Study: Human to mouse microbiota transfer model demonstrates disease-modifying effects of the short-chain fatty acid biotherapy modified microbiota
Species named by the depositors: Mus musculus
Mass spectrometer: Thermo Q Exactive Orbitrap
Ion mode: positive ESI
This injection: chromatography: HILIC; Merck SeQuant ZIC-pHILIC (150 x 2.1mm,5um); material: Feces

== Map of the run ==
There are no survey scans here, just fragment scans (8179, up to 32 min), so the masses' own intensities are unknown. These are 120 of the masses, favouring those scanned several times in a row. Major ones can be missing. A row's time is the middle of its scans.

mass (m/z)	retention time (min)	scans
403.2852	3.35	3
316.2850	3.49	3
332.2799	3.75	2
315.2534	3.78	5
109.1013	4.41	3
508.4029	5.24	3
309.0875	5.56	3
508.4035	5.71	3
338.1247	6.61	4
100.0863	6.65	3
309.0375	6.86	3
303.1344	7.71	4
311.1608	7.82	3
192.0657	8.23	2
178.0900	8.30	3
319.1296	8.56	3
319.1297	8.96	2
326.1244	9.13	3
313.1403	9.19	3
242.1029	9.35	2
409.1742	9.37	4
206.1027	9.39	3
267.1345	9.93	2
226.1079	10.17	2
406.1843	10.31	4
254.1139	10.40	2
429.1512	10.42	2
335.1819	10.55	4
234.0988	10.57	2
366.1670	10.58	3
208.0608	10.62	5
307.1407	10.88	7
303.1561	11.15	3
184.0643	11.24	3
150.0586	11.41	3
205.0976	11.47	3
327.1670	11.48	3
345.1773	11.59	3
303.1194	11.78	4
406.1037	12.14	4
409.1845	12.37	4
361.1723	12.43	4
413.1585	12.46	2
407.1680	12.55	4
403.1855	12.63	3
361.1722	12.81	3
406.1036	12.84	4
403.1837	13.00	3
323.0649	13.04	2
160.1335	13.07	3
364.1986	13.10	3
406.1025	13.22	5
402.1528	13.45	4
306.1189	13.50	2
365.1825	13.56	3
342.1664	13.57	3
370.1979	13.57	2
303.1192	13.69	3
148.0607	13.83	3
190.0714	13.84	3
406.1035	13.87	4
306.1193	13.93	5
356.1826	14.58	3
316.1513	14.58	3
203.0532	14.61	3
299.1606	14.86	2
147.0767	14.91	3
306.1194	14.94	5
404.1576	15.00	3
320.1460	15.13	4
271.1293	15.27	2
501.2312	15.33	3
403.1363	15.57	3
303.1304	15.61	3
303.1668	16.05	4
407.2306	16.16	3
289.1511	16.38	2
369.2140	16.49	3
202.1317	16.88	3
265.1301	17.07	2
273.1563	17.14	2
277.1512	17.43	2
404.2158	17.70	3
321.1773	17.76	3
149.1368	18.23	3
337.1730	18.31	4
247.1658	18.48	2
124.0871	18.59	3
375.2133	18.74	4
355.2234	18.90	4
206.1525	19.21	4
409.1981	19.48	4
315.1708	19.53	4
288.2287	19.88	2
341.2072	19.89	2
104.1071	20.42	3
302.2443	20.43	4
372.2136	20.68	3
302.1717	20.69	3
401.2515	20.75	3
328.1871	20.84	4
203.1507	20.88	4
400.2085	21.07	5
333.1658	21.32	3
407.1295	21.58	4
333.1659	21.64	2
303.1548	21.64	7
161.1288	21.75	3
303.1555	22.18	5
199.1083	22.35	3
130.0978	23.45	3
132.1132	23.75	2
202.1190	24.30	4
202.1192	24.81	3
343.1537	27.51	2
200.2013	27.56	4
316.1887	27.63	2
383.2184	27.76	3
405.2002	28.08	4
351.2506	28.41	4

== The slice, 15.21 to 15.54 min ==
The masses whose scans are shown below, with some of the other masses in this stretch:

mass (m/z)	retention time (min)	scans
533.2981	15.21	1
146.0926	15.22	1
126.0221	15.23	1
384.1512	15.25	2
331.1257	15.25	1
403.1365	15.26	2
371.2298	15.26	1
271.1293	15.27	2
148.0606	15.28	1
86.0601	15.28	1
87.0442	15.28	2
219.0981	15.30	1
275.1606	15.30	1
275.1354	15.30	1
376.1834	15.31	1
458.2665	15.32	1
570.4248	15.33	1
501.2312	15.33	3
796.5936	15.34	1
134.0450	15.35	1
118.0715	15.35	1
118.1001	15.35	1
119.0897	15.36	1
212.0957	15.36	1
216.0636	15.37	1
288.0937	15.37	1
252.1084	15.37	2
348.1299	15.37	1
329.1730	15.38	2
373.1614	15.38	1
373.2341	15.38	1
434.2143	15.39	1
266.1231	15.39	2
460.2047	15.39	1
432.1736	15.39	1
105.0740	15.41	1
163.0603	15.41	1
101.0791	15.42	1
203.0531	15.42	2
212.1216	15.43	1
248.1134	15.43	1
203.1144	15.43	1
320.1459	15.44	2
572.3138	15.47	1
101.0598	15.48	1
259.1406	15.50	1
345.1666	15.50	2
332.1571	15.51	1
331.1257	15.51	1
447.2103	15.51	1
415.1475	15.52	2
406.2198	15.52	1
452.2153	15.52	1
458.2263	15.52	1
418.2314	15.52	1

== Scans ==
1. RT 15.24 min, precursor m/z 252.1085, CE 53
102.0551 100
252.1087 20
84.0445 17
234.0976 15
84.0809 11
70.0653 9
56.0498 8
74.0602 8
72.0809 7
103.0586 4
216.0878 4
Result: Likely formula C9H17NO7 ([M+H]+, ion C9H18NO7+). (p = 0.98). Class: Carboxylic acids and derivatives.
Fragment ions:
  252.1087 precursor
  234.0976 C9H16NO6+ (H2O lost)
  102.0551 C4H8NO2+ (C5H10O5 lost)
  84.0809 C5H10N+ (C4H8O7 lost)
  84.0445 C4H6NO+ (C5H12O6 lost)
  74.0602 C3H8NO+ (C6H10O6 lost)
  72.0809 C4H10N+ (C5H8O7 lost)
  70.0653 C4H8N+ (C5H10O7 lost)
  56.0498 C3H6N+ (C6H12O7 lost)

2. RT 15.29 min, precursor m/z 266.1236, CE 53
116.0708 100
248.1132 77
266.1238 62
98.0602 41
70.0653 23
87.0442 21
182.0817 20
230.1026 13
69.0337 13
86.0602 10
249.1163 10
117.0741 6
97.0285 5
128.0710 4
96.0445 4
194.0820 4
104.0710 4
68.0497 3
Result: [M+H]+ of C10H19NO7; a weak lead is 1-[(3-carboxypropyl)amino]-1-deoxy-fructofuranose, O=C(O)CCCNCC1(O)OC(CO)C(O)C1O or something close to it. (p = 0.50). Class: Carboxylic acids and derivatives.
Ranked candidates for C10H19NO7 [M+H]+:
  1-[(3-carboxypropyl)amino]-1-deoxy-fructofuranose, O=C(O)CCCNCC1(O)OC(CO)C(O)C1O (0.29)
  O=C(O)CCCNCC1(O)OCC(O)C(O)C1O (0.03)
  not listed (0.68)
Fragment ions:
  266.1238 precursor
  248.1132 C10H18NO6+ (H2O lost)
  230.1026 C10H16NO5+ (2 H2O lost)
  182.0817 C9H12NO3+
  128.0710 C6H10NO2+ (C4H10O5 lost)
  116.0708 C5H10NO2+ (C5H10O5 lost)
  98.0602 C5H8NO+ (C5H12O6 lost)
  97.0285 C5H5O2+
  96.0445 C5H6NO+
  87.0442 C4H7O2+ (C6H13NO5 lost)
  86.0602 C4H8NO+ (C6H12O6 lost)
  70.0653 C4H8N+ (C6H12O7 lost)
  69.0337 C4H5O+ (C6H15NO6 lost)

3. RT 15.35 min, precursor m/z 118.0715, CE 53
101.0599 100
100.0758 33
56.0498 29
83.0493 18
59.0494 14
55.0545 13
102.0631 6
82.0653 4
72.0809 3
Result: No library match. No confident formula. The spectrum may be mixed.

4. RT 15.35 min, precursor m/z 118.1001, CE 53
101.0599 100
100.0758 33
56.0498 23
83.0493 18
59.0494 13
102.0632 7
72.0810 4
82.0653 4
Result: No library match. No confident formula. Fragments with one fitting formula: 59.0494 C3H7O+. The spectrum may be mixed.

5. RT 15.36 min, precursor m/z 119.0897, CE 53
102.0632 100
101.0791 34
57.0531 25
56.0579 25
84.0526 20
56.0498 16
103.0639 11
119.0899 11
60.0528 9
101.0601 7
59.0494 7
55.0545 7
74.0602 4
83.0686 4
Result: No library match. No confident formula. Mass differences fit NH3 to 102.0632, H2O to 101.0791, H2O + NH3 to 84.0526.

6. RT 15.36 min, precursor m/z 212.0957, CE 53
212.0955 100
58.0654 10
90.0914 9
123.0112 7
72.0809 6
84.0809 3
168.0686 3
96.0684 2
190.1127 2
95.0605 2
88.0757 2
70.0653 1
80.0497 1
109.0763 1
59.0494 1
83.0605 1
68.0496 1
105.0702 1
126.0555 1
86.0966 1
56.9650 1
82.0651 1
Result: Composition C7H18NO4S+; not identified further. (p = 1.00).
Fragment ions:
  212.0955 precursor
  168.0686 C5H14NO3S+ (C2H4O lost)
  126.0555 C6H8NO2+
  123.0112 C3H7O3S+ (C4H11NO lost)
  90.0914 C4H12NO+ (C3H6O3S lost)
  88.0757 C4H10NO+ (C3H8O3S lost)
  86.0966 C5H12N+ (C2H6O4S lost)
  84.0809 C5H10N+
  82.0651 C5H8N+
  80.0497 C5H6N+
  72.0809 C4H10N+ (C3H8O4S lost)
  70.0653 C4H8N+
  68.0496 C4H6N+
  59.0494 C3H7O+ (C4H11NO3S lost)
  58.0654 C3H8N+ (C4H10O4S lost)

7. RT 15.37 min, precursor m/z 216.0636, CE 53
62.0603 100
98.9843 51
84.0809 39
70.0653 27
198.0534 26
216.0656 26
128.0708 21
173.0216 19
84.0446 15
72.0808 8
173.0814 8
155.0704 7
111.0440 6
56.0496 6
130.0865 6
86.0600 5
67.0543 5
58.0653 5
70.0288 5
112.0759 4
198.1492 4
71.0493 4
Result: Likely glycerol-3-phosphoethanolamine, NCCOP(=O)(O)OCC(O)CO (C5H14NO6P, [M+H]+). (p = 0.85).
Ranked candidates for C5H14NO6P [M+H]+:
  glycerol-3-phosphoethanolamine, NCCOP(=O)(O)OCC(O)CO (0.85)
  not listed (0.15)
Fragment ions:
  216.0656 precursor
  198.0534 C5H13NO5P+ (H2O lost)
  173.0216 C3H10O6P+ (C2H5N lost)
  98.9843 H4O4P+ (C5H11NO2 lost)
  86.0600 C4H8NO+
  84.0809 C5H10N+
  84.0446 C4H6NO+
  72.0808 C4H10N+ (CH5O6P lost)
  71.0493 C4H7O+
  70.0653 C4H8N+
  70.0288 C3H4NO+
  67.0543 C5H7+
  62.0603 C2H8NO+ (C3H7O5P lost)
  58.0653 C3H8N+ (C2H7O6P lost)
  56.0496 C3H6N+

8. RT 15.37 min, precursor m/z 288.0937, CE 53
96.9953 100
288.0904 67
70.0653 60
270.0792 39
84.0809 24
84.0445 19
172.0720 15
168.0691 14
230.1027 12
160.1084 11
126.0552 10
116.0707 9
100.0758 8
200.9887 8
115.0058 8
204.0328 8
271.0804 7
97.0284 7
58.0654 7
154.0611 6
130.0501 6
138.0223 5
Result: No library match. No confident formula. Fragments with one fitting formula: 172.0720 C6H10N3O3+, 154.0611 C6H8N3O2+, 130.0501 C5H8NO3+, 116.0707 C5H10NO2+, 100.0758 C5H10NO+, 97.0284 C5H5O2+, 84.0809 C5H10N+, 84.0445 C4H6NO+, 70.0653 C4H8N+, 58.0654 C3H8N+. The spectrum may be mixed.

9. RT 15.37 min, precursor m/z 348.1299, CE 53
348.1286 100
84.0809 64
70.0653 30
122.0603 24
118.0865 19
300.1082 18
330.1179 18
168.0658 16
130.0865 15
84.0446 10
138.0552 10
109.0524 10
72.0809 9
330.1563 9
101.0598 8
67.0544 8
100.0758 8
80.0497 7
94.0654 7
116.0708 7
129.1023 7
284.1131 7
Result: Tentative composition C14H22NO9+. (p = 0.76).
Fragment ions:
  348.1286 precursor
  330.1179 C14H20NO8+ (H2O lost)
  300.1082 C13H18NO7+ (CH4O2 lost)
  284.1131 C13H18NO6+ (CH2O2 + H2O lost)
  168.0658 C8H10NO3+ (C6H12O6 lost)
  138.0552 C7H8NO2+
  130.0865 C6H12NO2+
  122.0603 C7H8NO+
  118.0865 C5H12NO2+
  116.0708 C5H10NO2+
  109.0524 C6H7NO+•
  101.0598 C5H9O2+
  100.0758 C5H10NO+
  94.0654 C6H8N+
  84.0809 C5H10N+
  84.0446 C4H6NO+
  80.0497 C5H6N+
  72.0809 C4H10N+
  70.0653 C4H8N+
  67.0544 C5H7+

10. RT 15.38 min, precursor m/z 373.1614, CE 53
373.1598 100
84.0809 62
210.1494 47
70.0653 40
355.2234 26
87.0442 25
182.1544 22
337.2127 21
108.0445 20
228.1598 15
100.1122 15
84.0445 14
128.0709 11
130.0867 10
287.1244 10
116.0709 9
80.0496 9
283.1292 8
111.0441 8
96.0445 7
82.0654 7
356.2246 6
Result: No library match. No confident formula. Fragments with one fitting formula: 130.0867 C6H12NO2+, 128.0709 C6H10NO2+, 116.0709 C5H10NO2+, 111.0441 C6H7O2+, 108.0445 C6H6NO+, 100.1122 C6H14N+, 96.0445 C5H6NO+, 87.0442 C4H7O2+, 84.0809 C5H10N+, 84.0445 C4H6NO+, 82.0654 C5H8N+, 80.0496 C5H6N+, 70.0653 C4H8N+. The spectrum may be mixed.

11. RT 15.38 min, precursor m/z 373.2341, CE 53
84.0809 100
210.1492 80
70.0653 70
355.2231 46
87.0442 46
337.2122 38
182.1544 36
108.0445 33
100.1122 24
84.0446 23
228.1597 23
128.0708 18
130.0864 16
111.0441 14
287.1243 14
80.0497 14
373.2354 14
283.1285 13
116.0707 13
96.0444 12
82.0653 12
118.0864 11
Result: Likely formula C18H32N2O6 ([M+H]+, ion C18H33N2O6+). (p = 0.78) The spectrum may be mixed.
Ranked candidates for C18H32N2O6 [M+H]+:
  O=C(O)CCCCC(=O)NCCCCCCNC(=O)CCCCC(=O)O (0.25)
  not listed (0.75)
Fragment ions:
  373.2354 precursor
  355.2231 C18H31N2O5+ (H2O lost)
  337.2122 C18H29N2O4+ (2 H2O lost)
  287.1243 C12H19N2O6+ (C6H14 lost)
  228.1597 C12H22NO3+ (C6H11NO3 lost)
  210.1492 C12H20NO2+ (C6H13NO4 lost)
  182.1544 C11H20NO+ (C7H13NO5 lost)
  130.0864 C6H12NO2+
  128.0708 C6H10NO2+
  118.0864 C5H12NO2+
  116.0707 C5H10NO2+
  111.0441 C6H7O2+
  108.0445 C6H6NO+
  100.1122 C6H14N+
  96.0444 C5H6NO+
  87.0442 C4H7O2+
  84.0809 C5H10N+
  84.0446 C4H6NO+
  82.0653 C5H8N+
  80.0497 C5H6N+
  70.0653 C4H8N+

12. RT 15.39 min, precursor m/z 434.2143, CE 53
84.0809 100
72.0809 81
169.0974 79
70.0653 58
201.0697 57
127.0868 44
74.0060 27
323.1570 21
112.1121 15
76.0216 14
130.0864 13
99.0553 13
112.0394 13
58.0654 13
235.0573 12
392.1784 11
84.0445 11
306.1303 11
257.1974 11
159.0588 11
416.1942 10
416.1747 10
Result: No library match. Tentative formulas, best first: C18H32N3O9+, score 0.59. Top candidate: [M+H]+ of C18H31N3O9. If C18H32N3O9+: assigned product ions: 306.1303 C11H20N3O7+, 235.0573 C7H11N2O7+, 201.0697 C16H9+, 169.0974 C8H13N2O2+, 130.0864 C6H12NO2+, 127.0868 C6H11N2O+, 112.1121 C7H14N+, 112.0394 C5H6NO2+, 99.0553 C4H7N2O+, 84.0809 C5H10N+, 84.0445 C4H6NO+, 72.0809 C4H10N+, 70.0653 C4H8N+, 58.0654 C3H8N+. The spectrum may be mixed.

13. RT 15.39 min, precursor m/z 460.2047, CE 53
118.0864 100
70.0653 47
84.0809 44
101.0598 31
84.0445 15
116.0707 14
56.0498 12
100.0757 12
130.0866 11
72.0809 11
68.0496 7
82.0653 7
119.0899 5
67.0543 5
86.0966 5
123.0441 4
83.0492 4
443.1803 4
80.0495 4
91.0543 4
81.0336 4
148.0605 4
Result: Tentative composition C18H30N5O9+. This spectrum alone may not be enough to confirm it. (p = 0.76).
Fragment ions:
  130.0866 C6H12NO2+
  123.0441 C7H7O2+
  118.0864 C5H12NO2+
  116.0707 C5H10NO2+
  101.0598 C5H9O2+
  100.0757 C5H10NO+
  91.0543 C7H7+
  86.0966 C5H12N+
  84.0809 C5H10N+
  84.0445 C4H6NO+
  83.0492 C5H7O+
  82.0653 C5H8N+
  80.0495 C5H6N+
  72.0809 C4H10N+
  70.0653 C4H8N+
  68.0496 C4H6N+
  67.0543 C5H7+
  56.0498 C3H6N+

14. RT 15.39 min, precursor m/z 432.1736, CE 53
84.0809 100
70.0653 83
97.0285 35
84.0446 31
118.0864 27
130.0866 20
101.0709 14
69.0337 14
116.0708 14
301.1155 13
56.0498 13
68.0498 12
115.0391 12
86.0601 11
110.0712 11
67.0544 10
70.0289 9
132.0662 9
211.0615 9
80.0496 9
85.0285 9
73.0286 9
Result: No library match. Tentative formulas, best first: C16H26N5O9+, score 0.62. Top candidate: [M+H]+ of C16H25N5O9. If C16H26N5O9+: fragment formulas: 301.1155 C11H17N4O6+, 211.0615 C11H7N4O+, 132.0662 C5H10NO3+, 130.0866 C6H12NO2+, 118.0864 C5H12NO2+, 116.0708 C5H10NO2+, 115.0391 C5H7O3+, 110.0712 C5H8N3+, 101.0709 C4H9N2O+, 97.0285 C5H5O2+, 86.0601 C4H8NO+, 85.0285 C4H5O2+, 84.0809 C5H10N+, 84.0446 C4H6NO+, 80.0496 C5H6N+, 73.0286 C3H5O2+, 70.0653 C4H8N+, 70.0289 C3H4NO+, 69.0337 C4H5O+, 68.0498 C4H6N+, 67.0544 C5H7+, 56.0498 C3H6N+.

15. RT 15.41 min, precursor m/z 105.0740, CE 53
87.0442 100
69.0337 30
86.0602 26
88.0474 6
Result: Tentatively gamma-Aminobutyric acid, NCCCC(=O)O (C4H9NO2, [M+H]+). The selected precursor is its M+1 isotope peak. (p = 0.69)

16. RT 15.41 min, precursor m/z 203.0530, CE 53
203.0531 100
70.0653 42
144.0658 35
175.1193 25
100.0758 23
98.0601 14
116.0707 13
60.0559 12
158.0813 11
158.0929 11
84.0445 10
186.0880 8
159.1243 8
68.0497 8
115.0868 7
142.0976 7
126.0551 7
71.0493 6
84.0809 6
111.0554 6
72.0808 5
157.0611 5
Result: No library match. No confident formula. Fragments with one fitting formula: 157.0611 C6H9N2O3+, 126.0551 C6H8NO2+, 111.0554 C5H7N2O+, 98.0601 C5H8NO+, 84.0445 C4H6NO+, 71.0493 C4H7O+, 68.0497 C4H6N+.

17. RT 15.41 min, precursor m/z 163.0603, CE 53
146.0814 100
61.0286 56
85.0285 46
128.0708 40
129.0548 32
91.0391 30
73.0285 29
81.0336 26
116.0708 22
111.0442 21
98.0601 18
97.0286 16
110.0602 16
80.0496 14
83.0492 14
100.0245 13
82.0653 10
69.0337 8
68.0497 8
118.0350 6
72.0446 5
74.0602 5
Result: Composition C6H11O5+; not identified further.

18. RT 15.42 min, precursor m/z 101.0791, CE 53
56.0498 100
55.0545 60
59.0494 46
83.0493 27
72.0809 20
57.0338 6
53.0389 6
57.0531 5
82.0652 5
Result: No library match. No confident formula. The spectrum may be mixed.

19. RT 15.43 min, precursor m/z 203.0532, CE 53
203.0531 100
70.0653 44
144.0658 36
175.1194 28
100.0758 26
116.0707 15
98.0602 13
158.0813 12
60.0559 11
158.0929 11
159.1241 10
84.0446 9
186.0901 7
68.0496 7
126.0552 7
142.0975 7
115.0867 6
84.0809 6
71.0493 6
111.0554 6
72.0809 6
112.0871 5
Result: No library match. No confident formula. Fragments with one fitting formula: 126.0552 C6H8NO2+, 111.0554 C5H7N2O+, 98.0602 C5H8NO+, 84.0446 C4H6NO+, 71.0493 C4H7O+, 68.0496 C4H6N+.

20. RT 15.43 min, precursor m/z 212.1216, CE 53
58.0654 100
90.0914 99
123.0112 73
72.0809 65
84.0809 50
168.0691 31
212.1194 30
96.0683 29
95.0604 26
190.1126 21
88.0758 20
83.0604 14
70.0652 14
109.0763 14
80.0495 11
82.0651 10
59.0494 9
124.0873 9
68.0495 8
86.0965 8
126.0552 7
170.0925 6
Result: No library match. No confident formula. Fragments with one fitting formula: 124.0873 C6H10N3+, 109.0763 C6H9N2+, 95.0604 C5H7N2+, 86.0965 C5H12N+, 84.0809 C5H10N+, 83.0604 C4H7N2+, 82.0651 C5H8N+, 80.0495 C5H6N+, 72.0809 C4H10N+, 70.0652 C4H8N+, 68.0495 C4H6N+, 58.0654 C3H8N+. The spectrum may be mixed.

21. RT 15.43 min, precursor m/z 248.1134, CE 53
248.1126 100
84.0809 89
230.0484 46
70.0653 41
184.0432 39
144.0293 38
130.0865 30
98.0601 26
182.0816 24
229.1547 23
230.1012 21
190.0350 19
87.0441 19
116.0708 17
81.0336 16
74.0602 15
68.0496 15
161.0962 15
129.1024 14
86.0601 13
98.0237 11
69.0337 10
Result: Tentative composition C10H18NO6+. (p = 0.83).
Fragment ions:
  248.1126 precursor
  190.0350 C6H8NO6+ (C4H10 lost)
  182.0816 C9H12NO3+
  144.0293 C5H6NO4+ (C5H12O2 lost)
  130.0865 C6H12NO2+ (C4H6O4 lost)
  116.0708 C5H10NO2+ (C5H8O4 lost)
  98.0601 C5H8NO+ (C5H10O5 lost)
  98.0237 C4H4NO2+ (C6H14O4 lost)
  87.0441 C4H7O2+ (C6H11NO4 lost)
  86.0601 C4H8NO+ (C6H10O5 lost)
  84.0809 C5H10N+ (C5H8O6 lost)
  81.0336 C5H5O+ (C5H13NO5 lost)
  74.0602 C3H8NO+ (C7H10O5 lost)
  70.0653 C4H8N+ (C6H10O6 lost)
  69.0337 C4H5O+ (C6H13NO5 lost)
  68.0496 C4H6N+ (C6H12O6 lost)

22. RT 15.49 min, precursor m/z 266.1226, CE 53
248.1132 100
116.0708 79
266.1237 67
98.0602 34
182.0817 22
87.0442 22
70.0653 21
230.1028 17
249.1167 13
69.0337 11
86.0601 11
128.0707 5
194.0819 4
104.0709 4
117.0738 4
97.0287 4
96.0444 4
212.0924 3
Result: [M+H]+ of C10H19NO7; a weak lead is 1-[(3-carboxypropyl)amino]-1-deoxy-fructofuranose, O=C(O)CCCNCC1(O)OC(CO)C(O)C1O or something close to it. (p = 0.50). Class: Carboxylic acids and derivatives.
Ranked candidates for C10H19NO7 [M+H]+:
  1-[(3-carboxypropyl)amino]-1-deoxy-fructofuranose, O=C(O)CCCNCC1(O)OC(CO)C(O)C1O (0.30)
  O=C(O)CCCNCC1(O)OCC(O)C(O)C1O (0.03)
  not listed (0.67)
Fragment ions:
  266.1237 precursor
  248.1132 C10H18NO6+ (H2O lost)
  230.1028 C10H16NO5+ (2 H2O lost)
  194.0819 C10H12NO3+
  182.0817 C9H12NO3+
  128.0707 C6H10NO2+ (C4H10O5 lost)
  116.0708 C5H10NO2+ (C5H10O5 lost)
  104.0709 C4H10NO2+ (C6H10O5 lost)
  98.0602 C5H8NO+ (C5H12O6 lost)
  87.0442 C4H7O2+ (C6H13NO5 lost)
  86.0601 C4H8NO+ (C6H12O6 lost)
  70.0653 C4H8N+ (C6H12O7 lost)
  69.0337 C4H5O+ (C6H15NO6 lost)

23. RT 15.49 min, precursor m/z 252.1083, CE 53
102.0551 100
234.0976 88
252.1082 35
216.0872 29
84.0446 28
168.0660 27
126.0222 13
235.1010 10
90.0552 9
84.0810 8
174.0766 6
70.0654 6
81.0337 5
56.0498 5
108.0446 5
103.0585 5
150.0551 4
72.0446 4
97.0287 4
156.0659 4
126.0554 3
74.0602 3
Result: Likely formula C9H17NO7 ([M+H]+, ion C9H18NO7+). (p = 0.96). Class: Carboxylic acids and derivatives.
Fragment ions:
  252.1082 precursor
  234.0976 C9H16NO6+ (H2O lost)
  216.0872 C9H14NO5+ (2 H2O lost)
  174.0766 C7H12NO4+ (C2H6O3 lost)
  168.0660 C8H10NO3+
  150.0551 C8H8NO2+
  108.0446 C6H6NO+
  102.0551 C4H8NO2+ (C5H10O5 lost)
  90.0552 C3H8NO2+ (C6H10O5 lost)
  84.0810 C5H10N+ (C4H8O7 lost)
  84.0446 C4H6NO+ (C5H12O6 lost)
  81.0337 C5H5O+
  72.0446 C3H6NO+ (C6H12O6 lost)
  70.0654 C4H8N+ (C5H10O7 lost)
  56.0498 C3H6N+ (C6H12O7 lost)

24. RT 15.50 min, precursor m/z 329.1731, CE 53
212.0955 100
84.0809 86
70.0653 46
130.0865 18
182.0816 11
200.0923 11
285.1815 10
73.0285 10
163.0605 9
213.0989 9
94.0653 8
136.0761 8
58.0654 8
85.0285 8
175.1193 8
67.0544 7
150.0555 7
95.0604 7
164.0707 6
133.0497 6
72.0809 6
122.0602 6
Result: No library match. No confident formula. Fragments with one fitting formula: 136.0761 C8H10NO+, 133.0497 C5H9O4+, 130.0865 C6H12NO2+, 122.0602 C7H8NO+, 95.0604 C5H7N2+, 94.0653 C6H8N+, 85.0285 C4H5O2+, 84.0809 C5H10N+, 73.0285 C3H5O2+, 72.0809 C4H10N+, 70.0653 C4H8N+, 67.0544 C5H7+, 58.0654 C3H8N+.

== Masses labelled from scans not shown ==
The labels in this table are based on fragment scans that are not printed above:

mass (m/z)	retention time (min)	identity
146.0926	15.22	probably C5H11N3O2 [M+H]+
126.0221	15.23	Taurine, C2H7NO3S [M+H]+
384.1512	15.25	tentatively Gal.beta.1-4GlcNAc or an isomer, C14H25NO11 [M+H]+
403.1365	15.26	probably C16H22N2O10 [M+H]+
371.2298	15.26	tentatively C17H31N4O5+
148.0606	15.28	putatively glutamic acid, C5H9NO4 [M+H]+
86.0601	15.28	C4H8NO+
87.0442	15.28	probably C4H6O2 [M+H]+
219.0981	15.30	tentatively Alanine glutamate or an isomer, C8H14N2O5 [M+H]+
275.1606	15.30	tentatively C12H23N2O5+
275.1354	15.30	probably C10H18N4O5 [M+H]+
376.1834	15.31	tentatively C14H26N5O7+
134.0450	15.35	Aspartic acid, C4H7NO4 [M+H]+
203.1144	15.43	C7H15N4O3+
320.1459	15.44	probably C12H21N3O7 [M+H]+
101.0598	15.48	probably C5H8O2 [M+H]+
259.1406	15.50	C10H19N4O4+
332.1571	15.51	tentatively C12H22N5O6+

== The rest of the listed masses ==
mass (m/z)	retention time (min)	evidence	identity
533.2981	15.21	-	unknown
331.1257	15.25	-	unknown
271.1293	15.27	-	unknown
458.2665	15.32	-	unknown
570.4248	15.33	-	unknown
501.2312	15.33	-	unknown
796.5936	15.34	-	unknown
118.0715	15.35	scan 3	unknown
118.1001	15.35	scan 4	unknown
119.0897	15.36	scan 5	unknown
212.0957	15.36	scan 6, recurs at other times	C7H18NO4S+ (perhaps background, or a peak's tail)
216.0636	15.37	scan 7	likely glycerol-3-phosphoethanolamine, C5H14NO6P [M+H]+
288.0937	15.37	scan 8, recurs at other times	unknown (perhaps background, or a peak's tail)
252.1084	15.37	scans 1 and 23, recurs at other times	probably C9H17NO7 [M+H]+ (perhaps background, or a peak's tail)
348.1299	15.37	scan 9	tentatively C14H22NO9+
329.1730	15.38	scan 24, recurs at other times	unknown (perhaps background, or a peak's tail)
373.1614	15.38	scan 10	unknown
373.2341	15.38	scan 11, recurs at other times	probably C18H32N2O6 [M+H]+ (the spectrum may be mixed) (perhaps background, or a peak's tail)
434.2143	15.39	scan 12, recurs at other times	unknown (perhaps background, or a peak's tail)
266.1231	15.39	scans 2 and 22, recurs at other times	tentatively 1-[(3-carboxypropyl)amino]-1-deoxy-fructofuranose or an isomer, C10H19NO7 [M+H]+ (perhaps background, or a peak's tail)
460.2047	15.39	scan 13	tentatively C18H30N5O9+
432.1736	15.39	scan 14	unknown
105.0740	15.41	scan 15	perhaps an isotope peak of C4H10NO2+
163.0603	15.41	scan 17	probably C6H11O5+
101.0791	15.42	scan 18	unknown
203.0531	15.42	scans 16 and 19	unknown
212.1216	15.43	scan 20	unknown
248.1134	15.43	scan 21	tentatively C10H18NO6+
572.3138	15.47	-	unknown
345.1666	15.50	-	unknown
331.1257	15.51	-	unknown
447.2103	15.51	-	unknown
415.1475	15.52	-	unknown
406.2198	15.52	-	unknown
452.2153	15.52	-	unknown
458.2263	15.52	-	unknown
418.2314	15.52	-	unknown